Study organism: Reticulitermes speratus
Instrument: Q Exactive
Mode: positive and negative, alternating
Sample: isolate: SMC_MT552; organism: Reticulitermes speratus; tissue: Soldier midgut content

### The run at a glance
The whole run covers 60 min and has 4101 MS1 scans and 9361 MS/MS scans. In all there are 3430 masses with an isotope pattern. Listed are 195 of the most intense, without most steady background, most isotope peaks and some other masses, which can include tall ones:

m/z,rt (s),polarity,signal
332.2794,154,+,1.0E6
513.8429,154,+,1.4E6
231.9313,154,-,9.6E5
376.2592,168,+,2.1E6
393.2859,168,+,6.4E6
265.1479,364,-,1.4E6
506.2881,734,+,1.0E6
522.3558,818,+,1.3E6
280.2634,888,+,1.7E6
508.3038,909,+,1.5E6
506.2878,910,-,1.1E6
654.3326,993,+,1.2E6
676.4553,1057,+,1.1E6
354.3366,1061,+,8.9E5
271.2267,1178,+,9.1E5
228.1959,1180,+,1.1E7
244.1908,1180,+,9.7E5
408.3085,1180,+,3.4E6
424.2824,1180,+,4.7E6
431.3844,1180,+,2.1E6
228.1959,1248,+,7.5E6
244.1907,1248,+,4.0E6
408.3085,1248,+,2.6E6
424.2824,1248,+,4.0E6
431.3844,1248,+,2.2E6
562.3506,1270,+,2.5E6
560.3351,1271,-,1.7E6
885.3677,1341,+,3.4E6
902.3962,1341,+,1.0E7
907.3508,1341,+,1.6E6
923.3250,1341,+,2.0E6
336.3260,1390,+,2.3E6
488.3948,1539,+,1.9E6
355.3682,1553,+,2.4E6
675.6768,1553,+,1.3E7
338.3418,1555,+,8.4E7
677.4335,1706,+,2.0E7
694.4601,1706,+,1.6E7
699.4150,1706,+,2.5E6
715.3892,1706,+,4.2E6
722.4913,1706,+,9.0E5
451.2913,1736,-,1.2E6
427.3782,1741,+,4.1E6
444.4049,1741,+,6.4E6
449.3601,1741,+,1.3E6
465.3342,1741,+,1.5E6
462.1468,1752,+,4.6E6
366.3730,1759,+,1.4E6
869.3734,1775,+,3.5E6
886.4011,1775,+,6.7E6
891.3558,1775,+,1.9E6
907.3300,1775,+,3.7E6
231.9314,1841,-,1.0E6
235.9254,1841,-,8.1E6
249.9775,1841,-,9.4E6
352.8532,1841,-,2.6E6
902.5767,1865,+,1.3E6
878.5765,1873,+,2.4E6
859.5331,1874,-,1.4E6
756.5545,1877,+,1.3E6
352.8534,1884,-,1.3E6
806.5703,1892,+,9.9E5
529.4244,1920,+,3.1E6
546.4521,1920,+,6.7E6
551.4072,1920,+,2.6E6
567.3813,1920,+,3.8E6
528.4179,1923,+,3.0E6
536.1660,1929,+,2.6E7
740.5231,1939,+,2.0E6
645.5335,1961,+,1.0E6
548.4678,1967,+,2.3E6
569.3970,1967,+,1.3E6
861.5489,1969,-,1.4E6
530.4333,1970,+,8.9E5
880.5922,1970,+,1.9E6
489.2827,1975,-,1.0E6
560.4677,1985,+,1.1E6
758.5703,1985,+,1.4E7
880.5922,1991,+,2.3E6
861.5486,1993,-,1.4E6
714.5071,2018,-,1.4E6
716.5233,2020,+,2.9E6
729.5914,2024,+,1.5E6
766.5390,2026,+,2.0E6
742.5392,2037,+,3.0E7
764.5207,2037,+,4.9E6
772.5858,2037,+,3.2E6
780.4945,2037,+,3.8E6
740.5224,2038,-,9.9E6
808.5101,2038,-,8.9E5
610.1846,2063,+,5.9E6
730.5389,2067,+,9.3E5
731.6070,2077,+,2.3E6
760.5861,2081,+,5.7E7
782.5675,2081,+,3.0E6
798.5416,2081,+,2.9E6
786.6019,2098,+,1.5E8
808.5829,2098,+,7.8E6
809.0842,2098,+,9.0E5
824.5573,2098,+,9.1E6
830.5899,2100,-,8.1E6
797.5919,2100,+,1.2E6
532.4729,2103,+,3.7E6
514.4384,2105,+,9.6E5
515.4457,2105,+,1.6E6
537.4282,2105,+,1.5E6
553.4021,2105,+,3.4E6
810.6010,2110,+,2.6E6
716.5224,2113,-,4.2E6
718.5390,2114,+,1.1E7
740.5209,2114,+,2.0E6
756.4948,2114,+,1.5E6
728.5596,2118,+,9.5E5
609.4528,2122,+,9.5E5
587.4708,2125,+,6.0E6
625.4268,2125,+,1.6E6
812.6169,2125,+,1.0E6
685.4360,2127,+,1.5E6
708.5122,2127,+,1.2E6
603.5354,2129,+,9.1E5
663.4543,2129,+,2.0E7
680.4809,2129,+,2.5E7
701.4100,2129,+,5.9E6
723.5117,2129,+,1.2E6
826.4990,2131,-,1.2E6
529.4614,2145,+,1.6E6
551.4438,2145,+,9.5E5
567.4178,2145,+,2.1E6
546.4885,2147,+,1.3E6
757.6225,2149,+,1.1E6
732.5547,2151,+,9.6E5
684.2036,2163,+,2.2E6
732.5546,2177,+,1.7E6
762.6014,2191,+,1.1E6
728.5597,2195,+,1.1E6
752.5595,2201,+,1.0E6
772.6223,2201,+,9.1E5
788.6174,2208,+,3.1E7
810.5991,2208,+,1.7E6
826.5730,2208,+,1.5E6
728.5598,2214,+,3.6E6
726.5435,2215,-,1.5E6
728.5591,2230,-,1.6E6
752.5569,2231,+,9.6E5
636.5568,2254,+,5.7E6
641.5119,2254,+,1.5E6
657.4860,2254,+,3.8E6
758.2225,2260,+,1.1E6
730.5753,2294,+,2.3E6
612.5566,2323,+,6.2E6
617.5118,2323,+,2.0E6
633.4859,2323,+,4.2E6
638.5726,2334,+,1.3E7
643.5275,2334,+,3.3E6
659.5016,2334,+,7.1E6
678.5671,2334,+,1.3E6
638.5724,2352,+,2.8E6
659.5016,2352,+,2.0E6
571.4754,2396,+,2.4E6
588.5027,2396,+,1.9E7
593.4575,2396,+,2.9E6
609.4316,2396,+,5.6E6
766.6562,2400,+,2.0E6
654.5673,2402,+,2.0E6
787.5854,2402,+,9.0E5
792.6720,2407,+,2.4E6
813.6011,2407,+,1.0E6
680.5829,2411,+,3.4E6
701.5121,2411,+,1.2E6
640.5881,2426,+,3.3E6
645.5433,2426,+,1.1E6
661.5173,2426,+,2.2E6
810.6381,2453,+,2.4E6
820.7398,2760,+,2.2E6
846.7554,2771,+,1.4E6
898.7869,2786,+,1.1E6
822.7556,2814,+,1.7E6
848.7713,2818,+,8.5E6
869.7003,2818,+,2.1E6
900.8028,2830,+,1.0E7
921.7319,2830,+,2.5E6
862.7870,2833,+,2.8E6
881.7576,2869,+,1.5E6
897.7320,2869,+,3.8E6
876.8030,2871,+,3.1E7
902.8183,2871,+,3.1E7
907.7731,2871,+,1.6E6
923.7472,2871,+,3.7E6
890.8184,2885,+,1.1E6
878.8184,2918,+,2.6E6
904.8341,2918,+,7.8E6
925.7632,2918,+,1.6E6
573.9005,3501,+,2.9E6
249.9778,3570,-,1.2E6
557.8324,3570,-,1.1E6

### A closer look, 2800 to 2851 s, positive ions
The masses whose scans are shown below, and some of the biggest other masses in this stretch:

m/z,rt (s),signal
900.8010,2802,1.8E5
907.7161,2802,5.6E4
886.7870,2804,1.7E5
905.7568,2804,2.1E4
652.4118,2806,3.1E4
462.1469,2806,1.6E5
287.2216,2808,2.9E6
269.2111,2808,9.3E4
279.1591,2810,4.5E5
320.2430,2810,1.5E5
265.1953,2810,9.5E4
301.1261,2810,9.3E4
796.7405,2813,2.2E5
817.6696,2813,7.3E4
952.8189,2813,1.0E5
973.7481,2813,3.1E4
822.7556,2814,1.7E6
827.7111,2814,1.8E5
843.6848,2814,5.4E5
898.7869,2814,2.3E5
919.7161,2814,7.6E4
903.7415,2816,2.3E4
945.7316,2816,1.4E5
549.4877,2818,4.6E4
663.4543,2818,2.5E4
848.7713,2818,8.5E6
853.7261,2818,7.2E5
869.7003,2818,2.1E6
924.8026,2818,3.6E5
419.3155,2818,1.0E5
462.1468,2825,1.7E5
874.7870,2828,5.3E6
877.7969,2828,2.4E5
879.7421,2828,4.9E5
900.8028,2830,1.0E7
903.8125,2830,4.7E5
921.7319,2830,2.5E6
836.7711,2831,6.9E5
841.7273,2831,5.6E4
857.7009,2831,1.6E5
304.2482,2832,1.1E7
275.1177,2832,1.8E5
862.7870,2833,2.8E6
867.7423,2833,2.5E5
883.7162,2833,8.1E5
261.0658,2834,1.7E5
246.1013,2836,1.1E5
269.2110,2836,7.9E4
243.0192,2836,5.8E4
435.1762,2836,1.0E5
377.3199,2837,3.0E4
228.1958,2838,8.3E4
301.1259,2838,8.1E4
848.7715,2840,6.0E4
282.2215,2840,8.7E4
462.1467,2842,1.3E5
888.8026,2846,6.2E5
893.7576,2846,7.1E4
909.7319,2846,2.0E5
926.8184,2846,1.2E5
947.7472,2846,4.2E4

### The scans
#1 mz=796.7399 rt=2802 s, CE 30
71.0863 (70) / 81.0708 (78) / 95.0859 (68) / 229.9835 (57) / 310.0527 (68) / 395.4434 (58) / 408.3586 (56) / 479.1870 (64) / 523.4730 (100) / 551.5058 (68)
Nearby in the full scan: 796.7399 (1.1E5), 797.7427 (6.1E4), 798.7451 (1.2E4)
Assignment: [M+NH4]+ of TG 46:0, C49H94O6 (rule-based lipid annotation). Only the total of carbons and double bonds is known.

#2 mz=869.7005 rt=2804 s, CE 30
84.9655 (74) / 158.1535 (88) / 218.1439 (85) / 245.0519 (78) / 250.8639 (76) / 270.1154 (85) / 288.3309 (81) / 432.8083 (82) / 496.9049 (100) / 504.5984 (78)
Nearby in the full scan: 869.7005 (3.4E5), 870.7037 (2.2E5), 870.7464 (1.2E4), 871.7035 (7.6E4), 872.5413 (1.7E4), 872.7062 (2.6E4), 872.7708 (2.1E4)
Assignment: The ion is C53H98KO6+. Another ion of the same compound would help confirm this. Some main peaks are unassigned, so the spectrum may be mixed.

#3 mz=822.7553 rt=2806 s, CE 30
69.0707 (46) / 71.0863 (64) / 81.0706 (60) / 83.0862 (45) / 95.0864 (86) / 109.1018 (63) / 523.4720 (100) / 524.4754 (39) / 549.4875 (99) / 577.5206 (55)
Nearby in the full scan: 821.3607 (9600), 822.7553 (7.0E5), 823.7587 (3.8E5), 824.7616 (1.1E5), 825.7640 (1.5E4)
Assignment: Peaks explained: 95.0864 C7H11+, 71.0863 C5H11+. [M+NH4]+ of TG 48:1, C51H96O6 (rule-based lipid annotation).

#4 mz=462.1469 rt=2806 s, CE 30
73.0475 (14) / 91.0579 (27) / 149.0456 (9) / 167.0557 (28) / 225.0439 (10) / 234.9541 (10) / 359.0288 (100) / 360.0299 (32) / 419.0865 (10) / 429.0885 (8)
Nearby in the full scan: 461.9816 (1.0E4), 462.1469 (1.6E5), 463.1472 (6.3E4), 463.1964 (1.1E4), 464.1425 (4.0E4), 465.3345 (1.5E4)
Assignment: Reads as siloxane background ion. (p = 0.95)

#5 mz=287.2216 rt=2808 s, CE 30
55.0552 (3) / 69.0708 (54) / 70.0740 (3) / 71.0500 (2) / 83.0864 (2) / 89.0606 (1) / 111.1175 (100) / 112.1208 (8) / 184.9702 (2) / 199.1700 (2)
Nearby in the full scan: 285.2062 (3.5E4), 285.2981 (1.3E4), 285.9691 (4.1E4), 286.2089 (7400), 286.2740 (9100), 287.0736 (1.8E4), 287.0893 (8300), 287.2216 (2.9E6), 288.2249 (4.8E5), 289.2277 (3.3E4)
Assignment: Assigned ions: 111.1175 C8H15+, 69.0708 C5H9+. C16H30O4, seen as [M+H]+. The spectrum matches 2,2,4-Trimethyl-1,3-pentadienol diisobutyrate, CC(C)C(=O)OCC(C)(C)C(OC(=O)C(C)C)C(C)C (MSI level 2). Class: Carboxylic acids and derivatives.

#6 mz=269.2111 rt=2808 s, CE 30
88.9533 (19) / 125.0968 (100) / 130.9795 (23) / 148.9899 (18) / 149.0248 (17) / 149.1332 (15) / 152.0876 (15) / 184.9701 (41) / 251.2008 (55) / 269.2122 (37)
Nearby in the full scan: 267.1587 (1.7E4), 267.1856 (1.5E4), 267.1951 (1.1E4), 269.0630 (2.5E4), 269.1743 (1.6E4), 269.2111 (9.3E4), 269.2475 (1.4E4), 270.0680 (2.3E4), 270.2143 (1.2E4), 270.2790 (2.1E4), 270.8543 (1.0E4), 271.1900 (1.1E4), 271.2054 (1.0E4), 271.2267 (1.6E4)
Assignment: Mass differences fit H2O to 251.2008. Tentative composition C16H29O3+. (p = 0.86)

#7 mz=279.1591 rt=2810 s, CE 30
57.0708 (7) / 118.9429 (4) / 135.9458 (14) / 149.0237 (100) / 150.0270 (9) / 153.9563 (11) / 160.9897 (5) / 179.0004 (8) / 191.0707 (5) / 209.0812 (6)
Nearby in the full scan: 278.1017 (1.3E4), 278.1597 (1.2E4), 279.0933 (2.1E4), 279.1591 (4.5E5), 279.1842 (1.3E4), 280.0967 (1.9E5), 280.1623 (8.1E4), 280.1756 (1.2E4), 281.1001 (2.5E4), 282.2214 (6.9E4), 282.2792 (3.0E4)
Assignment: Ion C16H23O4+, likely [M+H]+ of C16H22O4; structure open. (p = 1.00) Class: Benzene and substituted derivatives.

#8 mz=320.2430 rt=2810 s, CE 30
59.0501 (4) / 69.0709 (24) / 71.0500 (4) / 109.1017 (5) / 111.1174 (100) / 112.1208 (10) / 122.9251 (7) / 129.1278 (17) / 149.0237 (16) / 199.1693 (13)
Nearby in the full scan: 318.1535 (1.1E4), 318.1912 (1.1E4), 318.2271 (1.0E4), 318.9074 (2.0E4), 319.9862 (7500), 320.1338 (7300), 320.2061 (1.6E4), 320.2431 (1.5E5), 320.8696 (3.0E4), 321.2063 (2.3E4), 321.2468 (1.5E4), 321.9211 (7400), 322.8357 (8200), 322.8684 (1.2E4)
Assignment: Assigned ions: 199.1693 C12H23O2+, 129.1278 C8H17O+, 111.1174 C8H15+, 109.1017 C8H13+, 69.0709 C5H9+, 59.0501 C3H7O+. Ion C16H34NO5+, likely [M+NH4]+ of C16H30O5; structure open. (p = 0.95)

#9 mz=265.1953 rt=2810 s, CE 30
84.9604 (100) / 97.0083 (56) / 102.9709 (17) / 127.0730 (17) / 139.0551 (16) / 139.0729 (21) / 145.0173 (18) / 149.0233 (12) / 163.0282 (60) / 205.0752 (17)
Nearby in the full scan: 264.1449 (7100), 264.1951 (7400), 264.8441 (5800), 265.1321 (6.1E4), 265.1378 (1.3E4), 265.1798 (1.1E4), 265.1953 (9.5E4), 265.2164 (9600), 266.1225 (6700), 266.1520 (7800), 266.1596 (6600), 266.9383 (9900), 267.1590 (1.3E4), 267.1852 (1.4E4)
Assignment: Not annotated. The spectrum may be mixed.

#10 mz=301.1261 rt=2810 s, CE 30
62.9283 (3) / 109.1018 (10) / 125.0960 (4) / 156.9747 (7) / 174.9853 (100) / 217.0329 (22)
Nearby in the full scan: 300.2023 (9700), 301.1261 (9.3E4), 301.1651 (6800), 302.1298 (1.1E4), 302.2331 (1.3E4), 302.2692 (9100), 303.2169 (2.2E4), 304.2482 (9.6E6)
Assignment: Ranked ion formulas (unconfirmed): C12H22NaO7+, score 0.21.

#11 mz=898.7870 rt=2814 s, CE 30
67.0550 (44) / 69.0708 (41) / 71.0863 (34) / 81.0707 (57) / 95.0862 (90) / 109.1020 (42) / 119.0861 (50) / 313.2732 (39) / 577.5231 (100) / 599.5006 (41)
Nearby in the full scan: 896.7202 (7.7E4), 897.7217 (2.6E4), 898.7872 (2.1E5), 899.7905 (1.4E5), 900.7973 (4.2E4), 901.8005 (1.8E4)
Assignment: Tentative composition C57H104NO6+. (p = 0.62)

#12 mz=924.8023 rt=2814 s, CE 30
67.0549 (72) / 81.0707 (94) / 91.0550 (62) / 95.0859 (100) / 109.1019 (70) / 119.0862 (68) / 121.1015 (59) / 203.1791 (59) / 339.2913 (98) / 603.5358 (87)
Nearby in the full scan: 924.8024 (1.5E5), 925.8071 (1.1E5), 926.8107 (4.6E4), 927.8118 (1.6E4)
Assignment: The ion is C59H106NO6+. (p = 0.96) Class: Glycerolipids.

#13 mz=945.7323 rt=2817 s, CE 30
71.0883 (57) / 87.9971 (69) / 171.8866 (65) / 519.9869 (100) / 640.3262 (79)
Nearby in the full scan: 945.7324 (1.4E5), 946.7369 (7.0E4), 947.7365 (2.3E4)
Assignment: Tentative composition C59H102KO6+. Another ion of the same compound would help confirm this. Some main peaks are unassigned, so the spectrum may be mixed.

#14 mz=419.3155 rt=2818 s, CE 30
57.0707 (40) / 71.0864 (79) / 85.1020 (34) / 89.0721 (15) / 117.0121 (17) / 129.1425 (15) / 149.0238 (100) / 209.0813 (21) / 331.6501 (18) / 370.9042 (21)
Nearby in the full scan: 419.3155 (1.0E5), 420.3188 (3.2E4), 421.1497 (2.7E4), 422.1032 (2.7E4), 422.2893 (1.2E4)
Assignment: Peaks explained: 149.0238 C8H5O3+, 85.1020 C6H13+, 71.0864 C5H11+, 57.0707 C4H9+. Ion C26H43O4+, likely [M+H]+ of C26H42O4; structure open. (p = 0.94)

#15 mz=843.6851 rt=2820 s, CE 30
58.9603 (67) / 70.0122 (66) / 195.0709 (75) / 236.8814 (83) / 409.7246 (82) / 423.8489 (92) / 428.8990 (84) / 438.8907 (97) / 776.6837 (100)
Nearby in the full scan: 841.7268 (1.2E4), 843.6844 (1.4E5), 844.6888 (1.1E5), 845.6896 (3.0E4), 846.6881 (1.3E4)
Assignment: This mass peaks at the same time as that of scan 3, and the two masses fit one molecule, C51H96O6, as [M+NH4]+ there and [M+K]+ here. That would make the ion C51H96KO6+.

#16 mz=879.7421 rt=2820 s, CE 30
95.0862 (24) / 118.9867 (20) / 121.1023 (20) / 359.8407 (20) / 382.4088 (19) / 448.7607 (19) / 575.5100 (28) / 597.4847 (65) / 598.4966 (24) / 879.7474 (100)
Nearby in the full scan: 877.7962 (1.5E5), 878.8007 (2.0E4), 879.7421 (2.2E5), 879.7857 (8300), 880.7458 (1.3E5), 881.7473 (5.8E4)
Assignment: The ion is C55H100NaO6+. A better scan would help confirm this.

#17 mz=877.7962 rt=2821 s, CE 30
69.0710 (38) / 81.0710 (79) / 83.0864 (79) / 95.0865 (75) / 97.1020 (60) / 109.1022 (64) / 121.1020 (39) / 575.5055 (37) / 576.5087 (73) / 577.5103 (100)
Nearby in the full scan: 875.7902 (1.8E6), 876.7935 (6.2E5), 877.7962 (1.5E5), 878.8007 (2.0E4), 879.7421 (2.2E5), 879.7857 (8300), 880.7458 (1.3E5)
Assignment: The ion is C54H105N2O6+. Another ion of the same compound would help confirm this. (p = 0.97)

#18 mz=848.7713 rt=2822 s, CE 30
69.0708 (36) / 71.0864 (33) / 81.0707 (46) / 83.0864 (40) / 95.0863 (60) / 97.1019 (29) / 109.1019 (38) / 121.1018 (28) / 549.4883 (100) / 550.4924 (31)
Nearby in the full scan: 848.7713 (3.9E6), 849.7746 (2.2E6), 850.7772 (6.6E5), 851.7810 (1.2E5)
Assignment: This mass peaks at the same time as that of scan 2, and together they fit one molecule, C53H98O6, as [M+K]+ there and [M+NH4]+ here. Lipid: TG 50:2 (C53H98O6, [M+NH4]+). Only the total of carbons and double bonds is known.

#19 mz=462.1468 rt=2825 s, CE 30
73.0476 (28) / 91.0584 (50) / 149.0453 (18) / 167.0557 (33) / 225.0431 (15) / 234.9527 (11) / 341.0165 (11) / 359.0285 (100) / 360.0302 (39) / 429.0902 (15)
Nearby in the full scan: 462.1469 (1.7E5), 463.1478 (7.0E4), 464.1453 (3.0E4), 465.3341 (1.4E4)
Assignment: Reads as siloxane background ion. (p = 0.95)

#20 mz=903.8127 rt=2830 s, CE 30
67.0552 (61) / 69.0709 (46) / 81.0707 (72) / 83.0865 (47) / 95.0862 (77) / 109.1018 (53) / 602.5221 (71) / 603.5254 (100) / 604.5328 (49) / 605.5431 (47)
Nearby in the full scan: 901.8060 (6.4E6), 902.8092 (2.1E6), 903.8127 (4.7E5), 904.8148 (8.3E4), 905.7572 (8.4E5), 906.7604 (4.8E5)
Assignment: The ion is C56H107N2O6+. Another ion of the same compound would help confirm this. (p = 0.96)

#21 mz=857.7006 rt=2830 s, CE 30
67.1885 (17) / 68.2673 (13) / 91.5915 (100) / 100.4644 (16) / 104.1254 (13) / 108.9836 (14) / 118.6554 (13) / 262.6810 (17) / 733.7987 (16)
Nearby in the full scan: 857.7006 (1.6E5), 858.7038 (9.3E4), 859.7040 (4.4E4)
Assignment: The ion is C52H98KO6+. Another ion of the same compound would help confirm this. Some main peaks are unassigned, so the spectrum may be mixed.

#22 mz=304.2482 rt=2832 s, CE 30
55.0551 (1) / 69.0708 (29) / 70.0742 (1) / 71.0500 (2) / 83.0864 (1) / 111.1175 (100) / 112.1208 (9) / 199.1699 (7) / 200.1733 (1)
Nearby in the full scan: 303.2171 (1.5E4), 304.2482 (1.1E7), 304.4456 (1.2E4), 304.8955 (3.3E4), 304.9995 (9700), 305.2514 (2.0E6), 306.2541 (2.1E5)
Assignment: Likely 2,2,4-Trimethyl-1,3-pentadienol diisobutyrate, CC(C)C(=O)OCC(C)(C)C(OC(=O)C(C)C)C(C)C (C16H30O4, [M+NH4]+). (p = 0.87). Class: Carboxylic acids and derivatives.
Candidates for C16H30O4 [M+NH4]+, with the chance of each:
- 2,2,4-Trimethyl-1,3-pentadienol diisobutyrate, CC(C)C(=O)OCC(C)(C)C(OC(=O)C(C)C)C(C)C: 87%
- (3-butanoyloxy-2,2,4-trimethylpentyl) butanoate, CCCC(=O)OCC(C)(C)C(OC(=O)CCC)C(C)C: 4%
- something else: 9%

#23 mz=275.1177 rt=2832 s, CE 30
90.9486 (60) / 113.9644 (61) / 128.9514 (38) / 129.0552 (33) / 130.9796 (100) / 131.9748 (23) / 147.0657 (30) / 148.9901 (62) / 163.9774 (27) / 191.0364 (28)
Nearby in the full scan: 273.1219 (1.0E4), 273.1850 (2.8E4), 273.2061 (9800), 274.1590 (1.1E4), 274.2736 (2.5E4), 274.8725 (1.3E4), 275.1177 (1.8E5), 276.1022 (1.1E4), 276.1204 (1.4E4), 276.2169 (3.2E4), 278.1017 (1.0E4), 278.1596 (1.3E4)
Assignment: Likely iron adduct ion: FeC11H25NO3+. (p = 0.91)

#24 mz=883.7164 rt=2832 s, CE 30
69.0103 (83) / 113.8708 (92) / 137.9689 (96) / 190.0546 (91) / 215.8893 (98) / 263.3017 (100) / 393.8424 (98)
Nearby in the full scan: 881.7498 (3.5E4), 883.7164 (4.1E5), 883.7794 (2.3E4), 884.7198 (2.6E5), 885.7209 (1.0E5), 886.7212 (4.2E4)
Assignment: The ion is C54H100KO6+. Another ion of the same compound would help confirm this. Some main peaks are unassigned, so the spectrum may be mixed.

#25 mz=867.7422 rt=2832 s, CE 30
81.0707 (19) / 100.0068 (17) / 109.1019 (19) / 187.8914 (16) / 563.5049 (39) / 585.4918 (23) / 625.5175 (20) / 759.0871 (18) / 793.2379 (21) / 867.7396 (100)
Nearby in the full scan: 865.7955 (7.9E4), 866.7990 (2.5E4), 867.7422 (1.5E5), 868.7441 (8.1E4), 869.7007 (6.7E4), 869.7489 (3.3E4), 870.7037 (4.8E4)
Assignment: Elutes with scan 24, and together they fit one molecule, C54H100O6, as [M+K]+ there and [M+Na]+ here. So this ion is probably C54H100NaO6+.

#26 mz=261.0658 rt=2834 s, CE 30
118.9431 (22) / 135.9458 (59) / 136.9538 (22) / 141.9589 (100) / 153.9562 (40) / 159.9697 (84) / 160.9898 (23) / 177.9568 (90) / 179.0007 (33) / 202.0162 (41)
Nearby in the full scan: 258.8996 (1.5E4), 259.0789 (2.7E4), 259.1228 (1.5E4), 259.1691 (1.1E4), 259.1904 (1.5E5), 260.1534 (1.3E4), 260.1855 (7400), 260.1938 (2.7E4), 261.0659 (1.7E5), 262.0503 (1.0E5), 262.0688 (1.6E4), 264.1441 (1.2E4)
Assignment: Likely iron adduct ion: FeC9H19NO4+. (p = 0.83)

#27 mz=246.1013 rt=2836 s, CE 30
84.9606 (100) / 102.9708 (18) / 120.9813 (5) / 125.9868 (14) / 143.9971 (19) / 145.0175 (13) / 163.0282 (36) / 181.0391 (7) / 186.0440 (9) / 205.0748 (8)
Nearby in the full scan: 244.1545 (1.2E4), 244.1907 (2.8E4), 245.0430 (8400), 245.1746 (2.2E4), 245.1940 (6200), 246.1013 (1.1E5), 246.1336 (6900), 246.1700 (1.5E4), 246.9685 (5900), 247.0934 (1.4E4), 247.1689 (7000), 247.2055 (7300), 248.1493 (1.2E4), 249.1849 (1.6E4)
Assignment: Likely calcium adduct ion: CaC9H20NO4+. (p = 0.85)

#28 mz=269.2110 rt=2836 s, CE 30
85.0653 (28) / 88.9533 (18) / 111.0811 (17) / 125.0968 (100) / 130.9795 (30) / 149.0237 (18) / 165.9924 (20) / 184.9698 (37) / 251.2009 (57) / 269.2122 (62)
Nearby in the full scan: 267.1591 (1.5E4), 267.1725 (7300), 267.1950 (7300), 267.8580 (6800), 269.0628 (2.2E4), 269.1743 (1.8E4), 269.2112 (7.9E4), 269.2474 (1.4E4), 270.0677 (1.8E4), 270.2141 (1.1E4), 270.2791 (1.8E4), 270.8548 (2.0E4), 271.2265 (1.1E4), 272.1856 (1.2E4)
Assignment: Mass differences fit H2O to 251.2009. [M+H-H2O]+ of C16H30O4; best candidate, uncertain: 2,2,4-Trimethyl-1,3-pentadienol diisobutyrate, CC(C)C(=O)OCC(C)(C)C(OC(=O)C(C)C)C(C)C. Another ion of the same compound would help confirm this. (p = 0.54)

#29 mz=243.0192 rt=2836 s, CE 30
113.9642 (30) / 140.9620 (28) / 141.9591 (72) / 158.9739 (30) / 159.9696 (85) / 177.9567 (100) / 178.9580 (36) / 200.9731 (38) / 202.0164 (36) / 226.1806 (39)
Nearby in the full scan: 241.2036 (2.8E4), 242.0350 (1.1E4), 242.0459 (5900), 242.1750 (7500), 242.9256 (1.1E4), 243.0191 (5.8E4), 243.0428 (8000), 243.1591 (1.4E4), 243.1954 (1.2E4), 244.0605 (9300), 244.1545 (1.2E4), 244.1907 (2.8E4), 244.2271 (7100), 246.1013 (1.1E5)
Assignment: Reads as inorganic or metal-containing ion. (p = 0.80)

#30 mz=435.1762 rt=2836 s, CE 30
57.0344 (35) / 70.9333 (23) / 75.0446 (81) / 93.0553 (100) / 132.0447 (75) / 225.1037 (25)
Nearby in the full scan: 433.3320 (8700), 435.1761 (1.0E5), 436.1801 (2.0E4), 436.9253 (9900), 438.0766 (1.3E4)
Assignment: Tentative composition C21H27N2O8+. (p = 0.63).
Candidates for C21H26N2O8 [M+H]+, with the chance of each:
- O=C(Nc1ccc(Cc2ccc(NC(=O)OCC(O)CO)cc2)cc1)OCC(O)CO (in silico): 18%
- something else: 82%

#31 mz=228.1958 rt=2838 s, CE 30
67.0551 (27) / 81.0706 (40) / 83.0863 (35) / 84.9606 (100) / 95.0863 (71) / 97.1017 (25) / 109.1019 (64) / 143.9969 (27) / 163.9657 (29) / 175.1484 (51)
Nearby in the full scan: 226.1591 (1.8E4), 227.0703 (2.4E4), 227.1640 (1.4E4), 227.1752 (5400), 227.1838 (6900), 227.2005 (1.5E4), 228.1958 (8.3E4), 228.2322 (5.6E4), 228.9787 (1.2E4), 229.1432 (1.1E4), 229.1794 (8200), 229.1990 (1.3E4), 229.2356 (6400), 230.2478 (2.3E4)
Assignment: The ion is C13H26NO2+. (p = 1.00)

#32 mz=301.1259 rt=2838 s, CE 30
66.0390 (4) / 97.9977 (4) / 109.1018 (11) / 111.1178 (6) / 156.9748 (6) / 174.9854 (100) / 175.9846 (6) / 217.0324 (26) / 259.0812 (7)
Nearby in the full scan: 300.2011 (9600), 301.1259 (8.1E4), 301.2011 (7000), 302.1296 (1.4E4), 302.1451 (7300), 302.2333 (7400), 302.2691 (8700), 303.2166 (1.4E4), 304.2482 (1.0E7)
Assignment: Ranked ion formulas (unconfirmed): C12H22NaO7+, score 0.52; C18H21O2S+, score 0.33. Top candidate: [M+Na]+ of C12H22O7. Under C12H22NaO7+: peaks explained: 217.0324 C6H10NaO7+, 156.9748 C3H2NaO6+, 109.1018 C8H13+.

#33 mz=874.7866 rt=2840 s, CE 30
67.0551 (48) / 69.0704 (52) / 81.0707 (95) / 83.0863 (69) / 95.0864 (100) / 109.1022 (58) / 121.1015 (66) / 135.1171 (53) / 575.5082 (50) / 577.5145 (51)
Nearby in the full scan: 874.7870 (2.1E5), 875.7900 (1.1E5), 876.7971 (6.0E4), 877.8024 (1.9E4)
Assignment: Tentative composition C55H104NO6+.

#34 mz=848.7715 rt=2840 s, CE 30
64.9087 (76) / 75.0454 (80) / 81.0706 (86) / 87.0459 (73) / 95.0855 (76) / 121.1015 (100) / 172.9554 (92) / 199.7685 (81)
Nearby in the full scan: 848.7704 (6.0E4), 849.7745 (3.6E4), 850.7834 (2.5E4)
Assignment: The ion is C53H102NO6+. A better scan would help confirm this.

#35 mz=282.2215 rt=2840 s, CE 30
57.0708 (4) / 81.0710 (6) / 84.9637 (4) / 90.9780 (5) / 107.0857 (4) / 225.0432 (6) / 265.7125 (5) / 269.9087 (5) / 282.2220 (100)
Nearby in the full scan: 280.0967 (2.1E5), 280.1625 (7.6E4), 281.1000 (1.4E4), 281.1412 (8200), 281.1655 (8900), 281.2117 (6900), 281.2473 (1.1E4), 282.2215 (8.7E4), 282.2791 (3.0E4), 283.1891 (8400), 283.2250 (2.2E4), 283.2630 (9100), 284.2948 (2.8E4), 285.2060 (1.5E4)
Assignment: Assigned product ions: 81.0710 C6H9+, 57.0708 C4H9+. Tentative composition C20H28N+.

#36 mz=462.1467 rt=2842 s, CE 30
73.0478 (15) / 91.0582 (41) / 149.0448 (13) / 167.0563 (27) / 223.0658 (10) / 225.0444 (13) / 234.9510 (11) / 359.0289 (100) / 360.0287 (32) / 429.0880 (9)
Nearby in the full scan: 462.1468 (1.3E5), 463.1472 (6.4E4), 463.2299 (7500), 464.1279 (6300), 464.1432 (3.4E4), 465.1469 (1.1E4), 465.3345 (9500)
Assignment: Reads as siloxane background ion. (p = 0.95)

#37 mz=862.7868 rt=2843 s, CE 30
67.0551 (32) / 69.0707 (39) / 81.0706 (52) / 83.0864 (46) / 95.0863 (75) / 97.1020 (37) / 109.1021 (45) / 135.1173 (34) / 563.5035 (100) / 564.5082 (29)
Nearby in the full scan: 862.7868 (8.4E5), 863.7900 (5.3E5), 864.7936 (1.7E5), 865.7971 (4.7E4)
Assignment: Appears at about the same time as scan 24, and the two masses fit one molecule, C54H100O6, as [M+K]+ there and [M+NH4]+ here. Lipid: TG 51:2 (C54H100O6, [M+NH4]+).

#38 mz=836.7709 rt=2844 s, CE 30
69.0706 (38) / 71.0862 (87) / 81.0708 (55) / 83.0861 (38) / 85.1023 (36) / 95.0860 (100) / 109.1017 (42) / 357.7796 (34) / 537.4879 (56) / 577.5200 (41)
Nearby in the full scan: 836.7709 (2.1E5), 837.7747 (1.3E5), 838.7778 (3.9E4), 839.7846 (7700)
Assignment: This mass peaks at the same time as that of scan 21, and together they fit one molecule, C52H98O6, as [M+K]+ there and [M+NH4]+ here. So this ion is probably C52H102NO6+.

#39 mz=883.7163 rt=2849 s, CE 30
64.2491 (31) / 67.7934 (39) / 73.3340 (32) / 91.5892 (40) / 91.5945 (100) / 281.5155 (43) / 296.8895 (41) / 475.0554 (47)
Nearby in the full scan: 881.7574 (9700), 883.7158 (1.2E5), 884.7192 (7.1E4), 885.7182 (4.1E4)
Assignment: Elutes with scan 37, and together they fit one molecule, C54H100O6, as [M+NH4]+ there and [M+K]+ here. The ion is then C54H100KO6+.

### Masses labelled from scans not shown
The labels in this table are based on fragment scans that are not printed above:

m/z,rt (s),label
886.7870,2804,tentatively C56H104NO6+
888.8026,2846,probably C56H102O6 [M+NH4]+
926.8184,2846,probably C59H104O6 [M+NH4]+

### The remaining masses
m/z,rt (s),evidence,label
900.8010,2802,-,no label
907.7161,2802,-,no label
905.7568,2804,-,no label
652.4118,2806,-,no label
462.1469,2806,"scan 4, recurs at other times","probably a siloxane background ion (perhaps background, or a peak's tail)"
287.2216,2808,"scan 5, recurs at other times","putatively 2,2,4-Trimethyl-1,3-pentadienol diisobutyrate, C16H30O4 [M+H]+, usually a lab contaminant (perhaps background, or a peak's tail)"
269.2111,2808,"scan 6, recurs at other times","tentatively C16H29O3+ (perhaps background, or a peak's tail)"
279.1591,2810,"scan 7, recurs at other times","probably C16H22O4 [M+H]+ (perhaps background, or a peak's tail)"
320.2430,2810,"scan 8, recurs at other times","probably C16H30O5 [M+NH4]+ (perhaps background, or a peak's tail)"
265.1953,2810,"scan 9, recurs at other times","no label (perhaps background, or a peak's tail)"
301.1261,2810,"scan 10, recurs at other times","no label (perhaps background, or a peak's tail)"
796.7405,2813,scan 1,"TG 46:0, C49H94O6 [M+NH4]+"
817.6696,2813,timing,probably [M+K]+ of the molecule that gives 796.7405 (TG 46:0)
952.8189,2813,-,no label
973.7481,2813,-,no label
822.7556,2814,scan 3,"TG 48:1, C51H96O6 [M+NH4]+"
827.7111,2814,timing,probably [M+Na]+ of the molecule that gives 822.7556 (TG 48:1)
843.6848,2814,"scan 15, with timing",probably [M+K]+ of the molecule that gives 822.7556 (TG 48:1)
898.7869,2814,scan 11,"tentatively C57H104NO6+, which with 903.7415 and 919.7161 fits [M+NH4]+ of C57H100O6"
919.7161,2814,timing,probably [M+K]+ of the molecule that gives 898.7869 (tentatively C57H100O6)
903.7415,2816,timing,probably [M+Na]+ of the molecule that gives 898.7869 (tentatively C57H100O6)
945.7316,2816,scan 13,tentatively C59H102KO6+ (the spectrum may be mixed)
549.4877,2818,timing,probably an in-source fragment of the molecule that gives 848.7713 (TG 50:2)
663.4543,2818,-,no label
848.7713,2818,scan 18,"TG 50:2, C53H98O6 [M+NH4]+"
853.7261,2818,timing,probably [M+Na]+ of the molecule that gives 848.7713 (TG 50:2)
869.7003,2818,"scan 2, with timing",probably [M+K]+ of the molecule that gives 848.7713 (TG 50:2)
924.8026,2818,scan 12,C59H106NO6+
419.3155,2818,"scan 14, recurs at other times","probably C26H42O4 [M+H]+ (perhaps background, or a peak's tail)"
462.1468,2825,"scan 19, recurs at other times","probably a siloxane background ion (perhaps background, or a peak's tail)"
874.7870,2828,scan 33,tentatively C55H104NO6+
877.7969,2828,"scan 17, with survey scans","probably an isotope peak of 874.7870, and not the ion that its scan alone suggests"
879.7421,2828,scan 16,probably C55H100NaO6+
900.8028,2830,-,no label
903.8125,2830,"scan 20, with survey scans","probably an isotope peak of 900.8028, and not the ion that its scan alone suggests"
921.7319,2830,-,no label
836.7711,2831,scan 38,"C52H102NO6+, which with 841.7273 and 857.7009 fits [M+NH4]+ of C52H98O6"
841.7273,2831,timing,probably [M+Na]+ of the molecule that gives 836.7711 (C52H98O6)
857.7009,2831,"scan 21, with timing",probably [M+K]+ of the molecule that gives 836.7711 (C52H98O6)
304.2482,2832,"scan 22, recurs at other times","likely 2,2,4-Trimethyl-1,3-pentadienol diisobutyrate, C16H30O4 [M+NH4]+, usually a lab contaminant (perhaps background, or a peak's tail)"
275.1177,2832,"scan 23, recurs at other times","probably an iron adduct ion (perhaps background, or a peak's tail)"
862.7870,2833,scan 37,"TG 51:2, C54H100O6 [M+NH4]+"
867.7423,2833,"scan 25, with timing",probably [M+Na]+ of the molecule that gives 862.7870 (TG 51:2)
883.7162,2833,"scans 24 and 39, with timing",probably [M+K]+ of the molecule that gives 862.7870 (TG 51:2)
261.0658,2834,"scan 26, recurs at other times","probably an iron adduct ion (perhaps background, or a peak's tail)"
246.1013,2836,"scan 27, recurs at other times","probably a calcium adduct ion (perhaps background, or a peak's tail)"
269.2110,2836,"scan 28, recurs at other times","tentatively 2,2,4-Trimethyl-1,3-pentadienol diisobutyrate, C16H30O4 [M+H-H2O]+, usually a lab contaminant (perhaps background, or a peak's tail)"
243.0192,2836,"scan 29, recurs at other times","probably an inorganic or metal-containing ion (perhaps background, or a peak's tail)"
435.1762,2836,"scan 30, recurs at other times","tentatively C21H27N2O8+ (perhaps background, or a peak's tail)"
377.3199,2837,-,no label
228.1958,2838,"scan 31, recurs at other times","C13H26NO2+ (perhaps background, or a peak's tail)"
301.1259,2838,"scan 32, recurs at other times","no label (perhaps background, or a peak's tail)"
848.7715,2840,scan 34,probably C53H102NO6+
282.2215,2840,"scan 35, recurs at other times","tentatively C20H28N+ (perhaps background, or a peak's tail)"
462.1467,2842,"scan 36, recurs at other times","probably a siloxane background ion (perhaps background, or a peak's tail)"
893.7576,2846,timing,probably [M+Na]+ of the molecule that gives 888.8026 (C56H102O6)
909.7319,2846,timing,probably [M+K]+ of the molecule that gives 888.8026 (C56H102O6)
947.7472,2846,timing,probably [M+K]+ of the molecule that gives 926.8184 (C59H104O6)

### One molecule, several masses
- At 2813 s, 2 masses probably come from one molecule, TG 46:0 (C49H94O6): 796.7405 [M+NH4]+ and 817.6696 [M+K]+.
- At 2814 s, 3 masses probably come from one molecule, TG 48:1 (C51H96O6): 822.7556 [M+NH4]+, 827.7111 [M+Na]+ and 843.6848 [M+K]+.
- At 2814 s, 3 masses probably come from one molecule, C57H100O6: 898.7869 [M+NH4]+, 903.7415 [M+Na]+ and 919.7161 [M+K]+.
- At 2818 s, 4 masses probably come from one molecule, TG 50:2 (C53H98O6): 848.7713 [M+NH4]+, 853.7261 [M+Na]+, 869.7003 [M+K]+ and 549.4877 fragment.
- At 2831 s, 3 masses probably come from one molecule, C52H98O6: 836.7711 [M+NH4]+, 841.7273 [M+Na]+ and 857.7009 [M+K]+.
- At 2833 s, 3 masses probably come from one molecule, TG 51:2 (C54H100O6): 862.7870 [M+NH4]+, 867.7423 [M+Na]+ and 883.7162 [M+K]+.
- At 2846 s, 3 masses probably come from one molecule, C56H102O6: 888.8026 [M+NH4]+, 893.7576 [M+Na]+ and 909.7319 [M+K]+.
- At 2846 s, 2 masses probably come from one molecule, C59H104O6: 926.8184 [M+NH4]+ and 947.7472 [M+K]+.